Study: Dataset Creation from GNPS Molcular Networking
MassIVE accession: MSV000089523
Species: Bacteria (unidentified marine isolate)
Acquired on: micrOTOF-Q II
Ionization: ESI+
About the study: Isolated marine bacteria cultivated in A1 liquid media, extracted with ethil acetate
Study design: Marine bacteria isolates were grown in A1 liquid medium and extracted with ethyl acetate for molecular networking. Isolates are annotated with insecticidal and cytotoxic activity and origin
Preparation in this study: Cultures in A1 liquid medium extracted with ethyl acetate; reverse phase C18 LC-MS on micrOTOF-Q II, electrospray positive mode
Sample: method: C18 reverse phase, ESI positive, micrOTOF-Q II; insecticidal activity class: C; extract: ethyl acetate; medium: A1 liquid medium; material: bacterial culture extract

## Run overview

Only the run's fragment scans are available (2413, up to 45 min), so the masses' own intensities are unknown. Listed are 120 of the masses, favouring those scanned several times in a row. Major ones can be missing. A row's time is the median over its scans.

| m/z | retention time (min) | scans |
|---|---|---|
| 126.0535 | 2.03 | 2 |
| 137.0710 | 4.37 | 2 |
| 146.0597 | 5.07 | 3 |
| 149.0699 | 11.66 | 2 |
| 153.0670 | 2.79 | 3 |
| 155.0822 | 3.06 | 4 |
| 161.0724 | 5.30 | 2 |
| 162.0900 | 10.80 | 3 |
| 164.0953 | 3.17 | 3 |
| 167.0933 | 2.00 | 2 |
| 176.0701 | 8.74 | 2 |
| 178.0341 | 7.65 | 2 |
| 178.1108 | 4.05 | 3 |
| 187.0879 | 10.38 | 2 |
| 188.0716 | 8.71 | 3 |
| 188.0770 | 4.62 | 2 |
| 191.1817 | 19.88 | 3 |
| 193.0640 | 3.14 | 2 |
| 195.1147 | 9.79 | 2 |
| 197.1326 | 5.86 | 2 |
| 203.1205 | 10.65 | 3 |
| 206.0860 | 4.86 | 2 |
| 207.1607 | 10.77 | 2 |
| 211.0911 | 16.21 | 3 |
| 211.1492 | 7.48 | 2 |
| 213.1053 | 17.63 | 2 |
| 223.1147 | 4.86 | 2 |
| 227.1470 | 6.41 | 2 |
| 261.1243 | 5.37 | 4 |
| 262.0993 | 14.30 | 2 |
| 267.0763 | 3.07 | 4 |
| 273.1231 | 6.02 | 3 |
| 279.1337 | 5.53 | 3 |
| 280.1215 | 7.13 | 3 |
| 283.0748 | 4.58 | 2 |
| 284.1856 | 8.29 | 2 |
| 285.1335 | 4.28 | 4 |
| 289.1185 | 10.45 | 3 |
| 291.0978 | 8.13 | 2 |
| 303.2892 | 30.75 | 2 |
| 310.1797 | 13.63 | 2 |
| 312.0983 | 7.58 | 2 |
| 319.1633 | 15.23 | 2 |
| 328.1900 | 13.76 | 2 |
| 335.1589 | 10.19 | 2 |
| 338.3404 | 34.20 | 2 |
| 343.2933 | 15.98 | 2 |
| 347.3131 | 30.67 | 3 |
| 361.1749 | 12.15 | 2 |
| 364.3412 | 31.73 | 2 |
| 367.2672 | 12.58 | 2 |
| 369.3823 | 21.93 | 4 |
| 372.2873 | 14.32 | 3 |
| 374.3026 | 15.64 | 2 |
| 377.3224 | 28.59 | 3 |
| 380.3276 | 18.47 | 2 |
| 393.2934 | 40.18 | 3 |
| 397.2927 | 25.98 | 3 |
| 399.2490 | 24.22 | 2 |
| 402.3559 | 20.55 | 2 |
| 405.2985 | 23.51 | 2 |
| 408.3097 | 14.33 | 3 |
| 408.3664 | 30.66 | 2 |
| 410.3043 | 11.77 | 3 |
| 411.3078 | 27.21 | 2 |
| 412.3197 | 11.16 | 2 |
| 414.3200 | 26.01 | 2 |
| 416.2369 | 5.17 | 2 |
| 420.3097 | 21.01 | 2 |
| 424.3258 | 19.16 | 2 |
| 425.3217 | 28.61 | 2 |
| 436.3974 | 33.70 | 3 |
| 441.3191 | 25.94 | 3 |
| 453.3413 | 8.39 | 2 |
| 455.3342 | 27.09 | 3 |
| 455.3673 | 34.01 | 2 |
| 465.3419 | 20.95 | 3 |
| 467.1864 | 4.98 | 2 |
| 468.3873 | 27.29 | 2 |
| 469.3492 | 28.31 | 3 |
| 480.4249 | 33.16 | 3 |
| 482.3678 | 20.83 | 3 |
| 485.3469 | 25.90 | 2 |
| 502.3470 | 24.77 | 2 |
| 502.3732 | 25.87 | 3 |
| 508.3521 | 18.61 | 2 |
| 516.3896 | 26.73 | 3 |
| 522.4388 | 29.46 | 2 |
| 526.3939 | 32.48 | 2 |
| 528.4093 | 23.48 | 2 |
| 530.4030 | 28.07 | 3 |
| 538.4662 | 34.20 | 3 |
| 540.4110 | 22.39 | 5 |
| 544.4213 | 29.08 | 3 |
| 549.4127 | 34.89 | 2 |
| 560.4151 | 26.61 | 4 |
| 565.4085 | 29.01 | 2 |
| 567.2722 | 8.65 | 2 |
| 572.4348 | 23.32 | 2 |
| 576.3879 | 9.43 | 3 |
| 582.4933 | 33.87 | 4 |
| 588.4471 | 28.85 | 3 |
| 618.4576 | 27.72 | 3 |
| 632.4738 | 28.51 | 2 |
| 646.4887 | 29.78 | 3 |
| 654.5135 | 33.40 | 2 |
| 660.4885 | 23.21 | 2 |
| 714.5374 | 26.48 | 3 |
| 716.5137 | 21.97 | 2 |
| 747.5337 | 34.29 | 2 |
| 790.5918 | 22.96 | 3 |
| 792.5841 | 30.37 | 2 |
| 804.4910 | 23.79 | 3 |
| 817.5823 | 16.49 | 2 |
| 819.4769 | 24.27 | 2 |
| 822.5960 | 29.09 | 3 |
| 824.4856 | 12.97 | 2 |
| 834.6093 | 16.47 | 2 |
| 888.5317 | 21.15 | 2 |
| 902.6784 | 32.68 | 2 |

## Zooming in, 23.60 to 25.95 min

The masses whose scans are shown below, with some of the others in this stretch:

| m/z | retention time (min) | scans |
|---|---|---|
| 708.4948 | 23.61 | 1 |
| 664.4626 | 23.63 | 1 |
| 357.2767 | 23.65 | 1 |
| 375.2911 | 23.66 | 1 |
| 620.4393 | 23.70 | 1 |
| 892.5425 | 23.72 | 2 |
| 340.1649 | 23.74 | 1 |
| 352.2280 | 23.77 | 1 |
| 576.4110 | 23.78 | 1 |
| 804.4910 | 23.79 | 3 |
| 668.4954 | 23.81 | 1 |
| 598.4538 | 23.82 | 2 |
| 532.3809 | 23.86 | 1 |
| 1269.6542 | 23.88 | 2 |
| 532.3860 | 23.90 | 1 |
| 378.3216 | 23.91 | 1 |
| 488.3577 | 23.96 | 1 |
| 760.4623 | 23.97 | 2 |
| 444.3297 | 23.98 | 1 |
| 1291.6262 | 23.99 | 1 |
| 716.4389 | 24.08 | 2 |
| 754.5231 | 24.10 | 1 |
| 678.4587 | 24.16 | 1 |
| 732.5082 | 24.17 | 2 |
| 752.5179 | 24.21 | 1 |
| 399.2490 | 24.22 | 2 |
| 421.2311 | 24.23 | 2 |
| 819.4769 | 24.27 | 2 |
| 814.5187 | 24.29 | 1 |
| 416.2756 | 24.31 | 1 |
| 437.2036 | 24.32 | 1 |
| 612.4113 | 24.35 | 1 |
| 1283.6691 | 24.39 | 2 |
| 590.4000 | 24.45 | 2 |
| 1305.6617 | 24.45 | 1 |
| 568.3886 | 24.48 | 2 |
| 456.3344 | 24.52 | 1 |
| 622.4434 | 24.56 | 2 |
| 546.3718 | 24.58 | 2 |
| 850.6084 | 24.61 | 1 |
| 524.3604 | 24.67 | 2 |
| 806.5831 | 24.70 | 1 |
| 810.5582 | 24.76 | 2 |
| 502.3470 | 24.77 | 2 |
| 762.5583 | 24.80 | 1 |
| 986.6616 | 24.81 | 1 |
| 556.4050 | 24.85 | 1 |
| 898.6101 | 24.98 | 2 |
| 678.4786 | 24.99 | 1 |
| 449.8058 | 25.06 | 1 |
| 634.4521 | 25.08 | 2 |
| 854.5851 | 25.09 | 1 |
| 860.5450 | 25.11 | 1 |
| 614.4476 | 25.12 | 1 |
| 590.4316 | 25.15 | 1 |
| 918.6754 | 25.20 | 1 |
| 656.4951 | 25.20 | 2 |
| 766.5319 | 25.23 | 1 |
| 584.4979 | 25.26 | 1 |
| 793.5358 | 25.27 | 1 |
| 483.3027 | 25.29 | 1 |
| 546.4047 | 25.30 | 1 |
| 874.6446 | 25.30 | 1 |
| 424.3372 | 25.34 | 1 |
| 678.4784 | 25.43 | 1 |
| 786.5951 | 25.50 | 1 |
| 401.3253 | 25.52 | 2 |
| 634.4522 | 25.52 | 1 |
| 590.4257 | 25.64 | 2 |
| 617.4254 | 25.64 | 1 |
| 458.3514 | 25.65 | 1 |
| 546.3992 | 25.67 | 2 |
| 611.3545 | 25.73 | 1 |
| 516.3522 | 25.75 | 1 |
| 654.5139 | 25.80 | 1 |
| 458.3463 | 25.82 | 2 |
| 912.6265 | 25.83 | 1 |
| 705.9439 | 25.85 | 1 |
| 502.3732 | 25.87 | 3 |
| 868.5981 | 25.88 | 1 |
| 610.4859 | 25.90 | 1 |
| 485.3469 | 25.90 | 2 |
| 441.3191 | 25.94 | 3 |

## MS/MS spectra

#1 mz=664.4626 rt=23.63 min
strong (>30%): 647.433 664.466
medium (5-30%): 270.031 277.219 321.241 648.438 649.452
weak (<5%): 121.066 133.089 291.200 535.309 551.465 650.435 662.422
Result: Precursor loses NH3 to 647.433. Likely formula C34H62O11 ([M+NH4]+, ion C34H66NO11+). This scan alone may not settle the call. Estimated probability 0.87.
Ranked candidates for C34H62O11 [M+NH4]+: Oxtoxynol-10, CC(C)(C)CC(C)(C)c1ccc(OCCOCCOCCOCCOCCOCCOCCOCCOCCOCCO)cc1 (39%); CCCCCC(C)(C)c1ccc(OCCOCCOCCOCCOCCOCCOCCOCCOCCOCCO)cc1 (6%); CCCCCCCCc1ccc(OCCOCCOCCOCCOCCOCCOCCOCCOCCOCCO)cc1 (4%); CCCCCCCCc1ccccc1OCCOCCOCCOCCOCCOCCOCCOCCOCCOCCO (3%); other (48%)

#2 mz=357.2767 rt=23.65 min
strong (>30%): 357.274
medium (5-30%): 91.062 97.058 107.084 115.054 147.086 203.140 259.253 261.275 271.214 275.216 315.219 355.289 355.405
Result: Best ion formula, uncertain: C24H37O2+. Another ion of the same compound would help confirm this. Some main peaks are unassigned, so the spectrum may be mixed.

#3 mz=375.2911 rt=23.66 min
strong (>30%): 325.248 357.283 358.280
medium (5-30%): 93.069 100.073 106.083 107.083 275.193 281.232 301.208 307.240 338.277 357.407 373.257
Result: Best ion formula, uncertain: C24H39O3+.

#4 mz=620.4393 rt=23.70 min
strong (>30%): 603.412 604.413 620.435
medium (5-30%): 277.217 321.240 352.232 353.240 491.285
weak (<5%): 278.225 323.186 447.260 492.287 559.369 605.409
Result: Precursor loses NH3 to 603.412. Peaks explained: 603.412 C32H59O10+, 491.285 C24H43O10+. Likely formula C32H58O10 ([M+NH4]+, ion C32H62NO10+). Estimated probability 0.84.
Ranked candidates for C32H58O10 [M+NH4]+: Igepal CA, CC(C)(C)CC(C)(C)c1ccc(OCCOCCOCCOCCOCCOCCOCCOCCOCCO)cc1 (52%); other (48%)

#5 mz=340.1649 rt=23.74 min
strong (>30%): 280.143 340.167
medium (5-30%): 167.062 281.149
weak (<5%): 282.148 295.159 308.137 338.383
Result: Fragment formulas: 280.143 C17H18N3O+, 167.062 C11H7N2+. Likely formula C19H21N3O3 ([M+H]+, ion C19H22N3O3+). Estimated probability 0.93.
Ranked candidates for C19H21N3O3 [M+H]+: Leu-b-ccme, COC(=O)C(CC(C)C)NC(=O)c1cc2c(cn1)[nH]c1ccccc12 (48%); CCC(C)C(NC(=O)c1cc2c(cn1)[nH]c1ccccc12)C(=O)OC (in silico) (3%); COC(=O)C(CC(C)C)NC(=O)c1nccc2c1[nH]c1ccccc12 (in silico) (3%); other (46%)

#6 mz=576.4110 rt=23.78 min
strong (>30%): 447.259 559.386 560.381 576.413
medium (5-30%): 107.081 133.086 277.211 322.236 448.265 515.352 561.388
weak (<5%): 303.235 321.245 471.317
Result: Fragments: 559.386 C30H55O9+, 447.259 C22H39O9+. Best ion formula, uncertain: C30H58NO9+. Estimated probability 0.89.

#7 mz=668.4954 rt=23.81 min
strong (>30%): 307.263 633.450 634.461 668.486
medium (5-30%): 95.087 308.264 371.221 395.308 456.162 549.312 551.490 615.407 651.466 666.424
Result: Precursor loses NH3 to 651.466, H2O + NH3 to 633.450. Formula candidates: C40H66N3O5+ 0.11.

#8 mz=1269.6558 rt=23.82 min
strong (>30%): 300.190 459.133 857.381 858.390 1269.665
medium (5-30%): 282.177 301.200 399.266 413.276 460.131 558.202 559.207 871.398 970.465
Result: Level 3: related to the [M+H]+ ion of Actinomycin D-CD, CCC(C)C1NC(=O)C(NC(=O)c2cccc3oc4c(C)c(=O)c(N)c(C(=O)NC5C(=O)NC(C(C)C)C(=O)N6CCCC6C(=O)N(C)CC(=O)N(C)C(C(C)C)C(=O)OC5C)c-4nc23)C(C)OC(=O)C(C(C)C)N(C)C(=O)CN(C)C(=O)C2CCCN2C1=O, with +CH2 (+14.0157 Da). Ion C63H89N12O16+, neutral C63H88N12O16. Most simply one more CH2 (methylated form or homolog), position undetermined. The link is tentative.

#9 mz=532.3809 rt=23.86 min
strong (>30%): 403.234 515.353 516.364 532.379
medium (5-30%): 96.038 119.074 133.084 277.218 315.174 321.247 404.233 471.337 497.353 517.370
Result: Precursor loses NH3 to 515.353. Assigned ions: 515.353 C28H51O8+, 403.234 C20H35O8+, 277.218 C18H29O2+. Tentatively CC(C)(C)CC(C)(C)c1ccc(OCCOCCOCCOCCOCCOCCOCCO)cc1 (C28H50O8, [M+NH4]+). Estimated probability 0.61. Likely class: Benzene and substituted derivatives.
Ranked candidates for C28H50O8 [M+NH4]+: CC(C)(C)CC(C)(C)c1ccc(OCCOCCOCCOCCOCCOCCOCCO)cc1 (61%); CCCCCC(C)(C)c1ccc(OCCOCCOCCOCCOCCOCCOCCO)cc1 (3%); other (36%)

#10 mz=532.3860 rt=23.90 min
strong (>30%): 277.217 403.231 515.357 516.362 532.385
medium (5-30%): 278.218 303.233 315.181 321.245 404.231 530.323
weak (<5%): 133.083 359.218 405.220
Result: Precursor loses NH3 to 515.357. Peaks explained: 515.357 C28H51O8+, 403.231 C20H35O8+. Tentatively CC(C)(C)CC(C)(C)c1ccc(OCCOCCOCCOCCOCCOCCOCCO)cc1 (C28H50O8, [M+NH4]+). Estimated probability 0.61.
Ranked candidates for C28H50O8 [M+NH4]+: CC(C)(C)CC(C)(C)c1ccc(OCCOCCOCCOCCOCCOCCOCCO)cc1 (61%); CCCCCC(C)(C)c1ccc(OCCOCCOCCOCCOCCOCCOCCO)cc1 (3%); other (36%)

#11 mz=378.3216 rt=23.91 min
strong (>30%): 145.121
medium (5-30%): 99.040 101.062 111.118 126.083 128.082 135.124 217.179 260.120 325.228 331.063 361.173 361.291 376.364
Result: Precursor loses NH3 to 361.291. Fragments: 361.291 C20H41O5+, 145.121 C8H17O2+. Best ion formula, uncertain: C20H44NO5+. Some main peaks are unassigned, so the spectrum may be mixed.

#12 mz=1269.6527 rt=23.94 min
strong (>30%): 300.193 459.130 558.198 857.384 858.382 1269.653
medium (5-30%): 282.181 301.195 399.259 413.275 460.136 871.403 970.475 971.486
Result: Tentatively Cactinomycin, CCC(C)C1NC(=O)C(NC(=O)c2c3nc4c(C(=O)NC5C(=O)NC(C(C)C)C(=O)N6CCCC6C(=O)N(C)CC(=O)N(C)C(C(C)C)C(=O)OC5C)ccc(C)c4oc-3c(C)c(=O)c2N)C(C)OC(=O)C(C(C)C)N(C)C(=O)CN(C)C(=O)C2CCCN2C1=O or a related isomer (C63H88N12O16, [M+H]+). Estimated probability 0.51.

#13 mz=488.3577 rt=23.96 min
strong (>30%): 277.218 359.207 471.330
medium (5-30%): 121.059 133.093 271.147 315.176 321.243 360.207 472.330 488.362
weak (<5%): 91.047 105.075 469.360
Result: Precursor loses NH3 to 471.330. [M+NH4]+ of C26H46O7, probably CC(C)(C)CC(C)(C)c1ccc(OCCOCCOCCOCCOCCOCCO)cc1. Estimated probability 0.70.
Ranked candidates for C26H46O7 [M+NH4]+: CC(C)(C)CC(C)(C)c1ccc(OCCOCCOCCOCCOCCOCCO)cc1 (70%); other (30%)

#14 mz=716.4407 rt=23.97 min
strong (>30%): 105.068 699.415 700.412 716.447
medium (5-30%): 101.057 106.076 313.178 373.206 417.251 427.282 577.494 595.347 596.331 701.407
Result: Precursor loses NH3 to 699.415. Formula candidates: C37H68NO8P2+ 0.22; C46H58N3O4+ 0.10.

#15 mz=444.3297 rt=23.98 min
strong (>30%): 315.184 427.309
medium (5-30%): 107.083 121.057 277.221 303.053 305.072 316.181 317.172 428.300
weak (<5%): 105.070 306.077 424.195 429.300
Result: Best ion formula, uncertain: C24H46NO6+. The call may need more than this one scan. Some main peaks are unassigned, so the spectrum may be mixed.

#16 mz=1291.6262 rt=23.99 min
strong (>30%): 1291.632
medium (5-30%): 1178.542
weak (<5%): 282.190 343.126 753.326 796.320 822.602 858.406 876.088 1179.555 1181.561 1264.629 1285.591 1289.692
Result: Tentatively Cactinomycin, CCC(C)C1NC(=O)C(NC(=O)c2c3nc4c(C(=O)NC5C(=O)NC(C(C)C)C(=O)N6CCCC6C(=O)N(C)CC(=O)N(C)C(C(C)C)C(=O)OC5C)ccc(C)c4oc-3c(C)c(=O)c2N)C(C)OC(=O)C(C(C)C)N(C)C(=O)CN(C)C(=O)C2CCCN2C1=O or a related isomer (C63H88N12O16, [M+Na]+). Another ion of the same compound would help confirm this. Estimated probability 0.50.

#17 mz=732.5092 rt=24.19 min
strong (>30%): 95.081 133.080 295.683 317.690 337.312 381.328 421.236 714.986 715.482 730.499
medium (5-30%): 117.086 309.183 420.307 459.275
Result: Precursor loses NH3 to 715.482.

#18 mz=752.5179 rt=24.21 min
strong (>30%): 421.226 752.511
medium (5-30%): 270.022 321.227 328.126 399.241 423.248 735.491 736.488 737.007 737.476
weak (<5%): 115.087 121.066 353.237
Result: Precursor loses NH3 to 735.491. Fragments with one fitting formula: 115.087 C5H11N2O+. Formula candidates: C39H70N5O9+ 0.14.

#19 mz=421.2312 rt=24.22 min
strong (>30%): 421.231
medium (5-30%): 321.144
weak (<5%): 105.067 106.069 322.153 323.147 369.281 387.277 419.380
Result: Tentatively Tri(butoxyethyl)phosphate, CCCCOCCOP(=O)(OCCOCCCC)OCCOCCCC (C18H39O7P, [M+Na]+). Estimated probability 0.61.
Ranked candidates for C18H39O7P [M+Na]+: Tri(butoxyethyl)phosphate, CCCCOCCOP(=O)(OCCOCCCC)OCCOCCCC (61%); other (39%)

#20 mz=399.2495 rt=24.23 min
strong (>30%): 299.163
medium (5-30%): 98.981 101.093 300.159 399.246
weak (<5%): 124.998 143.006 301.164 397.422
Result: Elutes with scan 19, and the two masses fit one molecule, C18H39O7P, as [M+Na]+ there and [M+H]+ here. Tentatively Tri(butoxyethyl)phosphate, CCCCOCCOP(=O)(OCCOCCCC)OCCOCCCC or a related isomer (C18H39O7P, [M+H]+). Estimated probability 0.65. Likely class: Organic phosphoric acids and derivatives.
Ranked candidates for C18H39O7P [M+H]+: Tri(butoxyethyl)phosphate, CCCCOCCOP(=O)(OCCOCCCC)OCCOCCCC (60%); tris[1-(2-methylpropoxy)ethyl] phosphate, CC(C)COC(C)OP(=O)(OC(C)OCC(C)C)OC(C)OCC(C)C (16%); other (24%)

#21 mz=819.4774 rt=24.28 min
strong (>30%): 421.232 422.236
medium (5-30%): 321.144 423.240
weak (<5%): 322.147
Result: Appears at about the same time as scan 19, and together they fit one molecule, C18H39O7P, as [M+Na]+ there and [2M+Na]+ here. That would make the ion C36H78NaO14P2+.

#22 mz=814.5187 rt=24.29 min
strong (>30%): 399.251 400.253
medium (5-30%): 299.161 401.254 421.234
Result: Likely Tri(butoxyethyl)phosphate, CCCCOCCOP(=O)(OCCOCCCC)OCCOCCCC or a close isomer (C18H39O7P, [2M+NH4]+). Another ion of the same compound would help confirm this. Estimated probability 0.73.

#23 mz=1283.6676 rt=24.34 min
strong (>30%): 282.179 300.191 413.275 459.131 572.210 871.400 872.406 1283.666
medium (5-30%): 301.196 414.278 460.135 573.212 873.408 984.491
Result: Tentatively Actinomycin Pip 2, Cc1c2oc3c(C)ccc(C(=O)NC4C(O)=NC(C(C)C)C(=O)N5CCCCC5C(=O)N(C)CC(=O)N(C)C(C(C)C)C(=O)OC4C)c3nc-2c(C(=O)NC2C(O)=NC(C(C)C)C(=O)N3CCCCC3C(=O)N(C)CC(=O)N(C)C(C(C)C)C(=O)OC2C)c(N)c1=O or a related isomer (C64H90N12O16, [M+H]+). Estimated probability 0.51. Likely class: Peptidomimetics.

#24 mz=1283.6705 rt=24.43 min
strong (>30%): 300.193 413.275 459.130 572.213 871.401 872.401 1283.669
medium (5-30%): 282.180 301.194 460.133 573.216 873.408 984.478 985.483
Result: Tentatively Actinomycin Pip 2, Cc1c2oc3c(C)ccc(C(=O)NC4C(O)=NC(C(C)C)C(=O)N5CCCCC5C(=O)N(C)CC(=O)N(C)C(C(C)C)C(=O)OC4C)c3nc-2c(C(=O)NC2C(O)=NC(C(C)C)C(=O)N3CCCCC3C(=O)N(C)CC(=O)N(C)C(C(C)C)C(=O)OC2C)c(N)c1=O or a related isomer (C64H90N12O16, [M+H]+). Estimated probability 0.51. Likely class: Peptidomimetics.

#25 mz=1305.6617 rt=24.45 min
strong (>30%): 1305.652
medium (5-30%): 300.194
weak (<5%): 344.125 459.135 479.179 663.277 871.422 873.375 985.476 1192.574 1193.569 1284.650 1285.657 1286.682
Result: Likely formula C64H90N12O16 ([M+Na]+, ion C64H90N12NaO16+). Estimated probability 0.87. Likely class: Peptidomimetics. Another ion of the same compound would help confirm this.

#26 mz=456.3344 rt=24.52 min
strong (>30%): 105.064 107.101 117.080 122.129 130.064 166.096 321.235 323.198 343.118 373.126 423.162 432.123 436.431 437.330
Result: Fragments with one fitting formula: 105.064 C3H9N2O2+.

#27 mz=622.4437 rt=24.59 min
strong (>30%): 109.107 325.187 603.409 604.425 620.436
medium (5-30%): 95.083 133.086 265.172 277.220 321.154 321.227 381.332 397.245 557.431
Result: Precursor loses H2O to 604.425.

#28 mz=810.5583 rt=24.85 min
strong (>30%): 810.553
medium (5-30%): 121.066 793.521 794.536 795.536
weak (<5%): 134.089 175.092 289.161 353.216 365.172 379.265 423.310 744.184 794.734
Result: Precursor loses NH3 to 793.521.

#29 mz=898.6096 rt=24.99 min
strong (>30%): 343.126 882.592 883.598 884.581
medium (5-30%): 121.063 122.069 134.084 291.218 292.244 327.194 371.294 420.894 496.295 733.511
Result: Unassigned.

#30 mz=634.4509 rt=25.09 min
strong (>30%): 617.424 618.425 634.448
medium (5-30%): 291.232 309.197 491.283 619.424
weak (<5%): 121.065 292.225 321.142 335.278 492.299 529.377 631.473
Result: Fragments: 617.424 C33H61O10+, 491.283 C24H43O10+, 292.225 C18H30NO2+, 291.232 C19H31O2+. Ion formula C33H64NO10+; adduct and structure open. Estimated probability 0.91.

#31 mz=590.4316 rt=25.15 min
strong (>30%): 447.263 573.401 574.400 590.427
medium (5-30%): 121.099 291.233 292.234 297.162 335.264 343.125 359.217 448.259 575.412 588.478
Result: Precursor loses NH3 to 573.401. Fragments: 573.401 C31H57O9+, 297.162 C23H21+, 291.233 C19H31O2+, 121.099 C9H13+. Best ion formula, uncertain: C31H60NO9+. Estimated probability 0.57.

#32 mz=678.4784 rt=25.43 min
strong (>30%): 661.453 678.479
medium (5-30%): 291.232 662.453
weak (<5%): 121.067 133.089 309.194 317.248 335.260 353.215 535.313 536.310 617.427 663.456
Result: Assigned ions: 661.453 C35H65O11+, 535.313 C26H47O11+, 353.215 C16H33O8+, 317.248 C21H33O2+, 291.232 C19H31O2+. Likely formula C35H64O11 ([M+NH4]+, ion C35H68NO11+). Estimated probability 0.93.
Ranked candidates for C35H64O11 [M+NH4]+: CCCCCCCCCc1ccc(OCCOCCOCCOCCOCCOCCOCCOCCOCCOCCO)cc1 (49%); CC(C)CCCCCCc1ccc(OCCOCCOCCOCCOCCOCCOCCOCCOCCOCCO)cc1 (4%); CCCCCCCCCc1ccccc1OCCOCCOCCOCCOCCOCCOCCOCCOCCOCCO (4%); CC(C)C(C)CC(C)(C)c1ccc(OCCOCCOCCOCCOCCOCCOCCOCCOCCOCCO)cc1 (4%); CCCCCCC(C)(C)c1ccc(OCCOCCOCCOCCOCCOCCOCCOCCOCCOCCO)cc1 (4%); other (35%)

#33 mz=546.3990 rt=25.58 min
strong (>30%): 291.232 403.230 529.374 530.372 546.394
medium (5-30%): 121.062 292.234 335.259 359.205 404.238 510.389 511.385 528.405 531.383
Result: Fragment formulas: 529.374 C29H53O8+, 403.230 C20H35O8+, 291.232 C19H31O2+. Ion formula C29H56NO8+; adduct and structure open. Estimated probability 0.92.

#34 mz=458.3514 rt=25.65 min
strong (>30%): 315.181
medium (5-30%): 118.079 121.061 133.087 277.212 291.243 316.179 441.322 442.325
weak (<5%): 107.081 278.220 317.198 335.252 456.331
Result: Precursor loses NH3 to 441.322. Fragments: 441.322 C25H45O6+, 315.181 C16H27O6+. Likely formula C25H44O6 ([M+NH4]+, ion C25H48NO6+). Estimated probability 0.87.
Ranked candidates for C25H44O6 [M+NH4]+: CCCCCCC(C)(C)c1ccc(OCCOCCOCCOCCOCCO)cc1 (25%); CCCCCCCCCc1ccc(OCCOCCOCCOCCOCCO)cc1 (11%); CCCCCC(C)(CC)c1ccc(OCCOCCOCCOCCOCCO)cc1 (4%); other (60%)

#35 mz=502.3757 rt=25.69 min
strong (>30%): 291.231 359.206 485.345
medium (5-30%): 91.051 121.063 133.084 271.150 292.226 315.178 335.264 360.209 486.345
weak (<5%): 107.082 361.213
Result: Fragment formulas: 485.345 C27H49O7+, 359.206 C18H31O7+, 315.178 C16H27O6+. Likely formula C27H48O7 ([M+NH4]+, ion C27H52NO7+). Estimated probability 0.92.
Ranked candidates for C27H48O7 [M+NH4]+: CCCCCCC(C)(C)c1ccc(OCCOCCOCCOCCOCCOCCO)cc1 (16%); CCCCCCCCCc1ccc(OCCOCCOCCOCCOCCOCCO)cc1 (4%); other (80%)

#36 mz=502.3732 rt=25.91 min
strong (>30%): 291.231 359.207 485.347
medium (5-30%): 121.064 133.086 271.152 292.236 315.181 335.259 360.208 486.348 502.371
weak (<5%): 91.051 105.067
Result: Assigned product ions: 485.347 C27H49O7+, 359.207 C18H31O7+, 121.064 C8H9O+. Likely formula C27H48O7 ([M+NH4]+, ion C27H52NO7+). Estimated probability 0.95.
Ranked candidates for C27H48O7 [M+NH4]+: CCCCCCC(C)(C)c1ccc(OCCOCCOCCOCCOCCOCCO)cc1 (16%); CCCCCCCCCc1ccc(OCCOCCOCCOCCOCCOCCO)cc1 (4%); other (80%)

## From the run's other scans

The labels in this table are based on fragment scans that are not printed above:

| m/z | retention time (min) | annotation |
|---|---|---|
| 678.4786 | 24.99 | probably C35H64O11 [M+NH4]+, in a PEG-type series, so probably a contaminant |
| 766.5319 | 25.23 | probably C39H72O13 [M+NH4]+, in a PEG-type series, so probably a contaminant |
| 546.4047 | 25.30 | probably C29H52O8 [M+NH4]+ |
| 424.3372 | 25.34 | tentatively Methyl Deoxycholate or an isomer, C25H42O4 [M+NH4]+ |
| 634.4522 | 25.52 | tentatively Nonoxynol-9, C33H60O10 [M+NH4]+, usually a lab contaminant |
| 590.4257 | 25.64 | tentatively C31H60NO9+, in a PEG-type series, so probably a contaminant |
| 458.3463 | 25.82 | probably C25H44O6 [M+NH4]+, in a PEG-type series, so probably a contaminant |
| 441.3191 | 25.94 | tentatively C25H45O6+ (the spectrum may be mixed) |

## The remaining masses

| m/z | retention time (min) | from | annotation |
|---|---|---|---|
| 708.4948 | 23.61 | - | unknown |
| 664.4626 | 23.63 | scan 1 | probably C34H62O11 [M+NH4]+ |
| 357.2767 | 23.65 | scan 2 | tentatively C24H37O2+ (the spectrum may be mixed) |
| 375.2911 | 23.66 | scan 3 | tentatively C24H39O3+ |
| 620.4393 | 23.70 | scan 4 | probably C32H58O10 [M+NH4]+ |
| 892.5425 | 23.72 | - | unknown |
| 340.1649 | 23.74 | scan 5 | probably C19H21N3O3 [M+H]+ |
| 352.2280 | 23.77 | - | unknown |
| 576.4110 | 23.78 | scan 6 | tentatively C30H58NO9+ |
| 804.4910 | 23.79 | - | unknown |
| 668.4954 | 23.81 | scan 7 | unknown |
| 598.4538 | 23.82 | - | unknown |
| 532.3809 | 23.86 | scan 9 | tentatively CC(C)(C)CC(C)(C)c1ccc(OCCOCCOCCOCCOCCOCCOCCO)cc1, C28H50O8 [M+NH4]+, usually a lab contaminant |
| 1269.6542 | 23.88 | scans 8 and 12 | tentatively Cactinomycin or an isomer, C63H88N12O16 [M+H]+ |
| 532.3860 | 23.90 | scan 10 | tentatively CC(C)(C)CC(C)(C)c1ccc(OCCOCCOCCOCCOCCOCCOCCO)cc1, C28H50O8 [M+NH4]+, usually a lab contaminant |
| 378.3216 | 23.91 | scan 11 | tentatively C20H44NO5+ (the spectrum may be mixed) |
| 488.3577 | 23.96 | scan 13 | likely CC(C)(C)CC(C)(C)c1ccc(OCCOCCOCCOCCOCCOCCO)cc1, C26H46O7 [M+NH4]+, usually a lab contaminant |
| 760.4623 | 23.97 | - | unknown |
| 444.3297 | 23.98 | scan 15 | tentatively C24H46NO6+ (the spectrum may be mixed) |
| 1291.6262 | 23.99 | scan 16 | tentatively Cactinomycin or an isomer, C63H88N12O16 [M+Na]+ |
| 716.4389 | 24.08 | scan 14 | unknown |
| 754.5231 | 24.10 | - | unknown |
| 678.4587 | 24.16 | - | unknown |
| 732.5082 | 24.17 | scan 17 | unknown |
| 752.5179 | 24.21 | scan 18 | unknown |
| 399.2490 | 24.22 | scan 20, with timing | probably [M+H]+ of the molecule that gives 814.5187 (likely Tri(butoxyethyl)phosphate or an isomer), usually a lab contaminant |
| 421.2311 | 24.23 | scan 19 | tentatively Tri(butoxyethyl)phosphate, C18H39O7P [M+Na]+, usually a lab contaminant |
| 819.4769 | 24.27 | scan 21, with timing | probably [2M+Na]+ of the molecule that gives 814.5187 (likely Tri(butoxyethyl)phosphate or an isomer), usually a lab contaminant |
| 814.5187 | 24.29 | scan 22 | likely Tri(butoxyethyl)phosphate or an isomer, C18H39O7P [2M+NH4]+, usually a lab contaminant |
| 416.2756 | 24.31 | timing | probably [M+NH4]+ of the molecule that gives 421.2311 (tentatively Tri(butoxyethyl)phosphate), usually a lab contaminant |
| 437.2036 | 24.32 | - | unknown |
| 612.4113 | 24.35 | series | probably an ethoxylated polymer, in a series with steps of C2H4O |
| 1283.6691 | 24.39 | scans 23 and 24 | tentatively Actinomycin Pip 2 or an isomer, C64H90N12O16 [M+H]+ |
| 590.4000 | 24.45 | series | probably an ethoxylated polymer, in a series with steps of C2H4O |
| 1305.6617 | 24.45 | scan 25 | probably C64H90N12O16 [M+Na]+ |
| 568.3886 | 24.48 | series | probably an ethoxylated polymer, in a series with steps of C2H4O |
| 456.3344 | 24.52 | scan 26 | unknown |
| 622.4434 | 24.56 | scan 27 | unknown |
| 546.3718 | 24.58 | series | probably an ethoxylated polymer, in a series with steps of C2H4O |
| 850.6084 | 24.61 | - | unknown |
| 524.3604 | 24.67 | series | probably an ethoxylated polymer, in a series with steps of C2H4O |
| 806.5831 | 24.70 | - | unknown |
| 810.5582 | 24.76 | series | probably an ethoxylated polymer, in a series with steps of C2H4O |
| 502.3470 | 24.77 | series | probably an ethoxylated polymer, in a series with steps of C2H4O |
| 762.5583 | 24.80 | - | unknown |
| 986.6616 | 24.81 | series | probably an ethoxylated polymer, in a series with steps of C2H4O |
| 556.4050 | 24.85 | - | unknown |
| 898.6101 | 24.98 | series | probably an ethoxylated polymer, in a series with steps of C2H4O |
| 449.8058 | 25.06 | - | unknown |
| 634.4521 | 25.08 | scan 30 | C33H64NO10+, in a PEG-type series, so probably a contaminant |
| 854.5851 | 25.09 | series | probably an ethoxylated polymer, in a series with steps of C2H4O |
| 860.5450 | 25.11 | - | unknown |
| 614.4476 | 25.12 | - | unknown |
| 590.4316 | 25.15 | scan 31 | tentatively C31H60NO9+ |
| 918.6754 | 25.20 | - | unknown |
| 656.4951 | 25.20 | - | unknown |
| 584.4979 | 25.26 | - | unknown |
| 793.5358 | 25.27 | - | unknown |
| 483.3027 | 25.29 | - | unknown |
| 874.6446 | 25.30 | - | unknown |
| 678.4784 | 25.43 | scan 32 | probably C35H64O11 [M+NH4]+ |
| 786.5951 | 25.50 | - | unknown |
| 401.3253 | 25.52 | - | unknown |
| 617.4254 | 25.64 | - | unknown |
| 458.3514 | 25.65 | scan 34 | probably C25H44O6 [M+NH4]+ |
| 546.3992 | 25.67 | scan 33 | C29H56NO8+, in a PEG-type series, so probably a contaminant |
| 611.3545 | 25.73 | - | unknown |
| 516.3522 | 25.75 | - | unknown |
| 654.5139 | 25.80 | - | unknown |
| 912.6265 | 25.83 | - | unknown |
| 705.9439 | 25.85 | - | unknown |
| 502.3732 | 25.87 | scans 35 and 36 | probably C27H48O7 [M+NH4]+, in a PEG-type series, so probably a contaminant |
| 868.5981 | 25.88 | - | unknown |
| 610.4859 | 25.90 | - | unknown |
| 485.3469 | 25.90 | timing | probably [M+H]+ of the molecule that gives 502.3732 (C27H48O7), in a PEG-type series, so probably a contaminant |

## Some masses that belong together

- At 24.23 min, 2 masses probably come from one molecule, tentatively Tri(butoxyethyl)phosphate (C18H39O7P), usually a lab contaminant: 421.2311 [M+Na]+ and 416.2756 [M+NH4]+.
- At 24.29 min, 3 masses probably come from one molecule, likely Tri(butoxyethyl)phosphate or an isomer (C18H39O7P), usually a lab contaminant: 814.5187 [2M+NH4]+, 399.2490 [M+H]+ and 819.4769 [2M+Na]+.
- At 25.87 min, 2 masses probably come from one molecule, C27H48O7, in a PEG-type series, so probably a contaminant: 502.3732 [M+NH4]+ and 485.3469 [M+H]+.